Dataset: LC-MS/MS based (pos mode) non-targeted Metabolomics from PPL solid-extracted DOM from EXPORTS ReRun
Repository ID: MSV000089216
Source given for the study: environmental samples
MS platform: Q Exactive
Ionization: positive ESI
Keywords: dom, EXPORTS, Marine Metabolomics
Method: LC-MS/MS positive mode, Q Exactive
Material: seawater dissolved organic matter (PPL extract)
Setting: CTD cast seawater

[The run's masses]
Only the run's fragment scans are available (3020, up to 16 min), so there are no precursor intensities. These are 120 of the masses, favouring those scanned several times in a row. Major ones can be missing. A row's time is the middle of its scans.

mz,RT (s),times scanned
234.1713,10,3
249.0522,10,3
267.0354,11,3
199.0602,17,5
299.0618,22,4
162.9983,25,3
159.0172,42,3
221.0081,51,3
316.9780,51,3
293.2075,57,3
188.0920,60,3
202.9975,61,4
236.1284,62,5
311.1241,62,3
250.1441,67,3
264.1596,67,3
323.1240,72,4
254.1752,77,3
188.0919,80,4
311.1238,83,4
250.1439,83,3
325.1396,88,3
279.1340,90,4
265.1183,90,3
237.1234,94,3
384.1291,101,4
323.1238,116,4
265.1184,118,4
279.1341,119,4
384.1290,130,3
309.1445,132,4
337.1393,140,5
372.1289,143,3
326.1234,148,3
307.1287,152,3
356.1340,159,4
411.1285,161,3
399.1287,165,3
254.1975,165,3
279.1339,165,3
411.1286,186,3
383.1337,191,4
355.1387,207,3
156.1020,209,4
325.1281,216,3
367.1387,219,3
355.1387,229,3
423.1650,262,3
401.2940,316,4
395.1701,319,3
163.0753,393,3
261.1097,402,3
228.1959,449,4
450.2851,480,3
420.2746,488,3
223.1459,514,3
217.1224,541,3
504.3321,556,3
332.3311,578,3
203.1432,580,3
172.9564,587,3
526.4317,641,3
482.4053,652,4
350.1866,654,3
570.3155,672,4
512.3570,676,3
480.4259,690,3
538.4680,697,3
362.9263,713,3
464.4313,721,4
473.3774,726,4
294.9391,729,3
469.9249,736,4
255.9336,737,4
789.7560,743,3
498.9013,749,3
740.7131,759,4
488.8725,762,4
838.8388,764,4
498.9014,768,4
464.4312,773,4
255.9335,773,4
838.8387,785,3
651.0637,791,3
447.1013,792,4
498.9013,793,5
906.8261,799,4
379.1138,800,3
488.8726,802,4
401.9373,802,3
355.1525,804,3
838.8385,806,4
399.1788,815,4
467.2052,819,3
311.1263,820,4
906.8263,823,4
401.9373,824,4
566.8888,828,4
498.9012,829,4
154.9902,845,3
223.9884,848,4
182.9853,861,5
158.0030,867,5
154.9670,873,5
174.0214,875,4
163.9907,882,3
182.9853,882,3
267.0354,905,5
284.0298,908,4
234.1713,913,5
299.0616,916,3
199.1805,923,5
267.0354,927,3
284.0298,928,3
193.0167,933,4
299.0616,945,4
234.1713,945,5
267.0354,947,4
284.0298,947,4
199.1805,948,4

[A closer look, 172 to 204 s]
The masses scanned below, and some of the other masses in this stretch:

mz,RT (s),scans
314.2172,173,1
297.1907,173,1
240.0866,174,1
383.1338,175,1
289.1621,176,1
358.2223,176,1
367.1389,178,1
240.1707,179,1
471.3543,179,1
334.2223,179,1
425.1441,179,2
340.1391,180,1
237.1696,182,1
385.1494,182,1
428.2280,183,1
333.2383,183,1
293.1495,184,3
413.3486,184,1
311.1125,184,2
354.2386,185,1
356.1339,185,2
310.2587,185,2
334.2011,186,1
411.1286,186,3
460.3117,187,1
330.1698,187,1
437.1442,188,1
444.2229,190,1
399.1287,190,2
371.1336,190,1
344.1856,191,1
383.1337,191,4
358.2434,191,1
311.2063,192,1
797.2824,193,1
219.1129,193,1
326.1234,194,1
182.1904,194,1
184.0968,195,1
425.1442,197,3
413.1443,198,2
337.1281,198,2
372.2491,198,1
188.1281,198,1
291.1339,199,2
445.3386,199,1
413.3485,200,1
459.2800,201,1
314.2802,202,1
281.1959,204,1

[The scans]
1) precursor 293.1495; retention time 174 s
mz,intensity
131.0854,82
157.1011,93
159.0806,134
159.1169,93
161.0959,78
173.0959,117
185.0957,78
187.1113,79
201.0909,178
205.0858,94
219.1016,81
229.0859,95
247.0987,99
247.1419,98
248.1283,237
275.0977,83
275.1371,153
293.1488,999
Neutral losses: CH3NO to 248.1283. Low-mass fragments fit 159.1169 C12H15+, 159.0806 C11H11O+.

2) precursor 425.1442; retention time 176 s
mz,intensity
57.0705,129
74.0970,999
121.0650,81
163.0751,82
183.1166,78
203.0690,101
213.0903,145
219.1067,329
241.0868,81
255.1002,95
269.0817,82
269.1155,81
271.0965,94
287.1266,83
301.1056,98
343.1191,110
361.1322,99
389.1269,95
Best ion formula, uncertain: C20H25O10+. This scan alone may not settle the call. Much of the strong signal is not assigned to this ion.

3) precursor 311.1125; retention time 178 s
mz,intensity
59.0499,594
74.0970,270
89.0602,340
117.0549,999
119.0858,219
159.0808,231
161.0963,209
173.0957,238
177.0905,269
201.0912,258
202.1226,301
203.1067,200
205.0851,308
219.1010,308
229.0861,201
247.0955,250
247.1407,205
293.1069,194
Ion C15H19O7+, likely [M+H]+ of C15H18O7; structure open.
Assigned peaks: 59.0499: C3H7O+; 89.0602: C4H9O2+; 117.0549: C5H9O3+; 119.0858: C9H11+; 159.0808: C11H11O+; 161.0963: C11H13O+; 201.0912: C13H13O2+; 203.1067: C13H15O2+; 229.0861: C14H13O3+

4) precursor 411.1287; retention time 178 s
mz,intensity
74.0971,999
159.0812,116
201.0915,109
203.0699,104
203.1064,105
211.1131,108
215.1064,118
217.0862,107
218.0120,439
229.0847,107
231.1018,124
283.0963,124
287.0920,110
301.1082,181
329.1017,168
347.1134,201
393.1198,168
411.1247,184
Best ion formula, uncertain: C19H23O10+.

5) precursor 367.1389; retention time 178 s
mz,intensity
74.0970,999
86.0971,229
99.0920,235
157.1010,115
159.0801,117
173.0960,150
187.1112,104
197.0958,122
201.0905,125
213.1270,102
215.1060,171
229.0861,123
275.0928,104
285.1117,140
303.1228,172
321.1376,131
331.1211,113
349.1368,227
Neutral losses: CH2O2 + H2O to 303.1228. Low-mass fragments fit 99.0920 C5H11N2+, 86.0971 C5H12N+, 74.0970 C4H12N+.

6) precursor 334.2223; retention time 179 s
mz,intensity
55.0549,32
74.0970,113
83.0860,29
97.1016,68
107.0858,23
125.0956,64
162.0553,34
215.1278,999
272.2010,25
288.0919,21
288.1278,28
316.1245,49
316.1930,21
Low-mass fragments fit 97.1016 C7H13+, 74.0970 C4H12N+.

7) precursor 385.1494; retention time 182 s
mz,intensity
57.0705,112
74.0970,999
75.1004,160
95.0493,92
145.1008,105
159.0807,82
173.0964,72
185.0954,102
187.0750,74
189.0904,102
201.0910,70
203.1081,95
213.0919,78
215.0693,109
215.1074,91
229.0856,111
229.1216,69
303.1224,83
Ion C18H25O9+, likely [M+H]+ of C18H24O9; structure open. Much of the strong signal is not assigned to this ion.

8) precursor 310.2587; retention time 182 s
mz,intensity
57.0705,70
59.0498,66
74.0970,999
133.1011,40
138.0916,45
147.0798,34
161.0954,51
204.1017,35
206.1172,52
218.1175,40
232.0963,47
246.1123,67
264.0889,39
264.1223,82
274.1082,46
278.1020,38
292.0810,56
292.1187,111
Low-mass fragments fit 74.0970 C4H12N+, 59.0498 C3H7O+, 57.0705 C4H9+.

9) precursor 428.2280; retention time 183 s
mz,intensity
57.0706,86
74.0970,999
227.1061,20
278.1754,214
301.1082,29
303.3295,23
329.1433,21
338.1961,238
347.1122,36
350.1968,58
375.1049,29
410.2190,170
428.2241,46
Best ion formula, uncertain: C21H34NO8+.
Assigned peaks: 57.0706: C4H9+; 74.0970: C4H12N+; 278.1754: C16H24NO3+; 350.1968: C19H28NO5+ (loss of C2H6O3); 410.2190: C21H32NO7+ (loss of H2O)

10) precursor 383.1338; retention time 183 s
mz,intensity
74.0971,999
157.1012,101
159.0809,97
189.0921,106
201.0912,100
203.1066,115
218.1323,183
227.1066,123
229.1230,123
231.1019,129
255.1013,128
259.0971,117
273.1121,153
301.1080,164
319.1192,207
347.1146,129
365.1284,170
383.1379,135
Ion C18H23O9+, likely [M+H]+ of C18H22O9; structure open.

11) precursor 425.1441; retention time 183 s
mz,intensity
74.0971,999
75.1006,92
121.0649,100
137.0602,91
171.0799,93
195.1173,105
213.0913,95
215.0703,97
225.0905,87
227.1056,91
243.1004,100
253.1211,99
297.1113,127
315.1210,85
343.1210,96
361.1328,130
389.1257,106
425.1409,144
Best ion formula, uncertain: C20H25O10+. This scan alone may not settle the call. Much of the strong signal is not assigned to this ion.

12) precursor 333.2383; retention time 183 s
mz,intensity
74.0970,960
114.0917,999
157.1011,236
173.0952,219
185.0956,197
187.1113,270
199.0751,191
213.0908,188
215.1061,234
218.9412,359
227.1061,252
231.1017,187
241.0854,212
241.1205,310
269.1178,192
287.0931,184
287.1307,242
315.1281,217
Best ion formula, uncertain: C16H33N2O5+. This scan alone may not settle the call.

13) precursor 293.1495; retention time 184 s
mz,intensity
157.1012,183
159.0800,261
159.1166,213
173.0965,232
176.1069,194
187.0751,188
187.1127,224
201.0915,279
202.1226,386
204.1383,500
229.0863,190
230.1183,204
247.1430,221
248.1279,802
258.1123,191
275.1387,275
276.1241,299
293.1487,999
Neutral losses: NH3 to 276.1241, H2O to 275.1387, H2O + NH3 to 258.1123, CH3NO to 248.1279.

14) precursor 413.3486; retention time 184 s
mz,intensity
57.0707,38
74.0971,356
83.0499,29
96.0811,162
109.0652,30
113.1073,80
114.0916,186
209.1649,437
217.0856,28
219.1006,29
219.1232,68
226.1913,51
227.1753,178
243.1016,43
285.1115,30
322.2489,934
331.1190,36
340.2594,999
Low-mass fragments fit 114.0916 C6H12NO+, 113.1073 C6H13N2+, 96.0811 C6H10N+, 74.0971 C4H12N+.

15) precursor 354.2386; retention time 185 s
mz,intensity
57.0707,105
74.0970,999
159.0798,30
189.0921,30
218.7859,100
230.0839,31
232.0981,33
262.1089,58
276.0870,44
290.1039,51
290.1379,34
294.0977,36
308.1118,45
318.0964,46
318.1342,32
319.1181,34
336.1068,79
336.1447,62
Composition C18H32N3O4+; not identified further. This scan alone may not settle the call.
Assigned peaks: 57.0707: C4H9+; 74.0970: C4H12N+
Structure candidates for C18H31N3O4 [M+H]+, most likely first: O=C1CCCCCNC(=O)CCCCC(=O)NC(=O)CCCCCN1 (in silico), p=14%; something else, p=86%

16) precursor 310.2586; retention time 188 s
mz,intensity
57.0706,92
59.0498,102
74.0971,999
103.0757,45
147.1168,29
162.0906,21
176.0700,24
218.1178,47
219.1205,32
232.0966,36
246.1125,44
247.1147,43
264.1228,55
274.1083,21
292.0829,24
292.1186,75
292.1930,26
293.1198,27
Low-mass fragments fit 74.0971 C4H12N+, 59.0498 C3H7O+.

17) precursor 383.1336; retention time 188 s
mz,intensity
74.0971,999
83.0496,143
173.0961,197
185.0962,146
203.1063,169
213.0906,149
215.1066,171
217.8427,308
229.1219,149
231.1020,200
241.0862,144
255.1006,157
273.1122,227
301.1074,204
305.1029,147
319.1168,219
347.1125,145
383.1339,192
Ion C18H23O9+, likely [M+H]+ of C18H22O9; structure open.

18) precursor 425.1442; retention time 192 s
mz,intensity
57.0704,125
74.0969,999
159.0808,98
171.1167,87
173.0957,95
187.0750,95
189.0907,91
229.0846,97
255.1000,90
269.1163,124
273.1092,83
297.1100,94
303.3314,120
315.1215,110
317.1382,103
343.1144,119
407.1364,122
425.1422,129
Best ion formula, uncertain: C20H25O10+. This scan alone may not settle the call. Much of the strong signal is not assigned to this ion.

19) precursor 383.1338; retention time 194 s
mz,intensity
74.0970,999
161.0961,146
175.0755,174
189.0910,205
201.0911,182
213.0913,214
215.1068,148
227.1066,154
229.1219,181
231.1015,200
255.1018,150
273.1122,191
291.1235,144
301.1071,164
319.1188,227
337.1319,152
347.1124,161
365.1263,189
Ion C18H23O9+, likely [M+H]+ of C18H22O9; structure open.
Assigned peaks: 161.0961: C11H13O+; 175.0755: C11H11O2+; 189.0910: C12H13O2+; 201.0911: C13H13O2+; 213.0913: C14H13O2+; 215.1068: C14H15O2+; 227.1066: C15H15O2+; 231.1015: C14H15O3+; 255.1018: C16H15O3+; 273.1122: C16H17O4+; 291.1235: C16H19O5+ (loss of C2H4O4); 301.1071: C17H17O5+; 319.1188: C17H19O6+ (loss of CH2O2 + H2O)

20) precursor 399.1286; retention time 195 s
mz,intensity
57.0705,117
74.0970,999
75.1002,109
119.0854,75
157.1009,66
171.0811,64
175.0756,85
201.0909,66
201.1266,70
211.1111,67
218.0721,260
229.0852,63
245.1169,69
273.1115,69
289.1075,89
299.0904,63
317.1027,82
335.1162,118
Best ion formula, uncertain: C18H23O10+. This scan alone may not settle the call. Much of the strong signal is not assigned to this ion.

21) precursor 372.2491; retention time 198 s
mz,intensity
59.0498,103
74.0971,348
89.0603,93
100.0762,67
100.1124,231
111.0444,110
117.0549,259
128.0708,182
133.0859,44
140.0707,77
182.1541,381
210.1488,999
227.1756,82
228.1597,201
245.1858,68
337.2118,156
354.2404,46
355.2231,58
Ion C18H34N3O5+, likely [M+H]+ of C18H33N3O5; structure open.
Assigned peaks: 59.0498: C3H7O+; 74.0971: C4H12N+; 100.0762: C5H10NO+; 100.1124: C6H14N+; 111.0444: C6H7O2+; 117.0549: C5H9O3+; 128.0708: C6H10NO2+; 140.0707: C7H10NO2+; 182.1541: C11H20NO+; 210.1488: C12H20NO2+; 227.1756: C12H23N2O2+; 228.1597: C12H22NO3+; 354.2404: C18H32N3O4+ (loss of H2O); 355.2231: C18H31N2O5+ (loss of NH3)

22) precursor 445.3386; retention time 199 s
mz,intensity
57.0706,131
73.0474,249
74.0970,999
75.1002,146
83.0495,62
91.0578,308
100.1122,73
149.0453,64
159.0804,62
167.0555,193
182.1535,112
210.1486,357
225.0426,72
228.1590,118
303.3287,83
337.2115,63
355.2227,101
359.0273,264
Low-mass fragments fit 149.0453 C5H9O5+, 100.1122 C6H14N+, 83.0495 C5H7O+, 74.0970 C4H12N+.

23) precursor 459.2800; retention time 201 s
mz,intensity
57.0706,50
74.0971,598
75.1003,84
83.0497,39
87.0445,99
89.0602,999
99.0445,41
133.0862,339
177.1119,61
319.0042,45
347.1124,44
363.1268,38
Likely decaethylene glycol, OCCOCCOCCOCCOCCOCCOCCOCCOCCOCCO (C20H42O11, [M+H]+). Likely class: Organooxygen compounds.
Assigned peaks: 57.0706: C4H9+; 87.0445: C4H7O2+; 89.0602: C4H9O2+ (*CCOCCO); 99.0445: C5H7O2+; 133.0862: C6H13O3+ (*CCOCCOCCO); 177.1119: C8H17O4+ (*CCOCCOCCOCCO)
Structure candidates for C20H42O11 [M+H]+, most likely first: decaethylene glycol, OCCOCCOCCOCCOCCOCCOCCOCCOCCOCCO, p=86%; something else, p=14%

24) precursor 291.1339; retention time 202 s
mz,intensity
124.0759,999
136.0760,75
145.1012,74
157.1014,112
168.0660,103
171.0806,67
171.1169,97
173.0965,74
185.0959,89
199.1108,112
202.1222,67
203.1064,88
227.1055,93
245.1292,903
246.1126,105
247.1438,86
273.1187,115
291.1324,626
Neutral losses: CH3NO to 246.1126, CH2O2 to 245.1292. Formula candidates: C15H19N2O4+, score 0.98. The first would be C15H18N2O4 as [M+H]+. If C15H19N2O4+: fragment formulas: 246.1126 C14H16NO3+, 245.1292 C14H17N2O2+, 203.1064 C13H15O2+, 185.0959 C13H13O+, 173.0965 C12H13O+, 171.1169 C13H15+, 171.0806 C12H11O+, 168.0660 C8H10NO3+, 157.1014 C12H13+, 145.1012 C11H13+, 136.0760 C8H10NO+, 124.0759 C7H10NO+.

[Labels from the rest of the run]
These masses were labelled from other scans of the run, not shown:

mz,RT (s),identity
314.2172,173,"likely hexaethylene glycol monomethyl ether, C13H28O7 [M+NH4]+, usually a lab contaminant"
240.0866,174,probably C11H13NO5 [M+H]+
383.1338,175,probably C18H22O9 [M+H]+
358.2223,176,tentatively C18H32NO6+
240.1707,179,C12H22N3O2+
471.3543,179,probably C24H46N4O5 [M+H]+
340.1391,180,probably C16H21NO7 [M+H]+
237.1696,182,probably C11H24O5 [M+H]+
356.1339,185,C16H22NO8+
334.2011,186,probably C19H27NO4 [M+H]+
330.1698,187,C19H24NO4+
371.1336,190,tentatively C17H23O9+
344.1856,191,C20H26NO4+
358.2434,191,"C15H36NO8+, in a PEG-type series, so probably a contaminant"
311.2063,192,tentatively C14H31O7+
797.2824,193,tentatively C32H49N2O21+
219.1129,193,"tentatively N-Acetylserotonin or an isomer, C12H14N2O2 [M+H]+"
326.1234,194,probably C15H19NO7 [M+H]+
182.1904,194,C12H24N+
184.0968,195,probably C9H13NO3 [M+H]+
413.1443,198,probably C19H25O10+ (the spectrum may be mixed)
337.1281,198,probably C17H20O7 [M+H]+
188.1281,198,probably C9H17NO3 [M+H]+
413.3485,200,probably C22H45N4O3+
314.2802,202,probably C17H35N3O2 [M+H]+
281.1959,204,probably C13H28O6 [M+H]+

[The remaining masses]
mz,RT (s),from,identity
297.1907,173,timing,"probably [M+H]+ of the molecule that gives 314.2172 (likely hexaethylene glycol monomethyl ether), usually a lab contaminant"
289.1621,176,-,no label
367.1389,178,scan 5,no label
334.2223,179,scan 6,no label
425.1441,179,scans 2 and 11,tentatively C20H25O10+ (the spectrum may be mixed)
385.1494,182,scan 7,probably C18H24O9 [M+H]+ (the spectrum may be mixed)
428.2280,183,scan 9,tentatively C21H34NO8+
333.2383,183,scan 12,tentatively C16H33N2O5+
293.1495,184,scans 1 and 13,no label
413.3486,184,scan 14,no label
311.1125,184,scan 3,probably C15H18O7 [M+H]+
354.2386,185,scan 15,probably C18H32N3O4+
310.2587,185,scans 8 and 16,no label
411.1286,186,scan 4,tentatively C19H23O10+
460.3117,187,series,"likely a PEG-type polymer or detergent, one of a series with steps of C2H4O"
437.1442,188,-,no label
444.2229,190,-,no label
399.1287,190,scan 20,tentatively C18H23O10+ (the spectrum may be mixed)
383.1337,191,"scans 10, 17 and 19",probably C18H22O9 [M+H]+
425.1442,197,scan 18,tentatively C20H25O10+ (the spectrum may be mixed)
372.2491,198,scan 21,probably C18H33N3O5 [M+H]+
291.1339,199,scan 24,no label
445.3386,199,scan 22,no label
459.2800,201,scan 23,"likely decaethylene glycol, C20H42O11 [M+H]+, usually a lab contaminant"

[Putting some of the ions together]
- At 173 s, 2 masses probably come from one molecule, likely hexaethylene glycol monomethyl ether (C13H28O7), usually a lab contaminant: 314.2172 [M+NH4]+ and 297.1907 [M+H]+.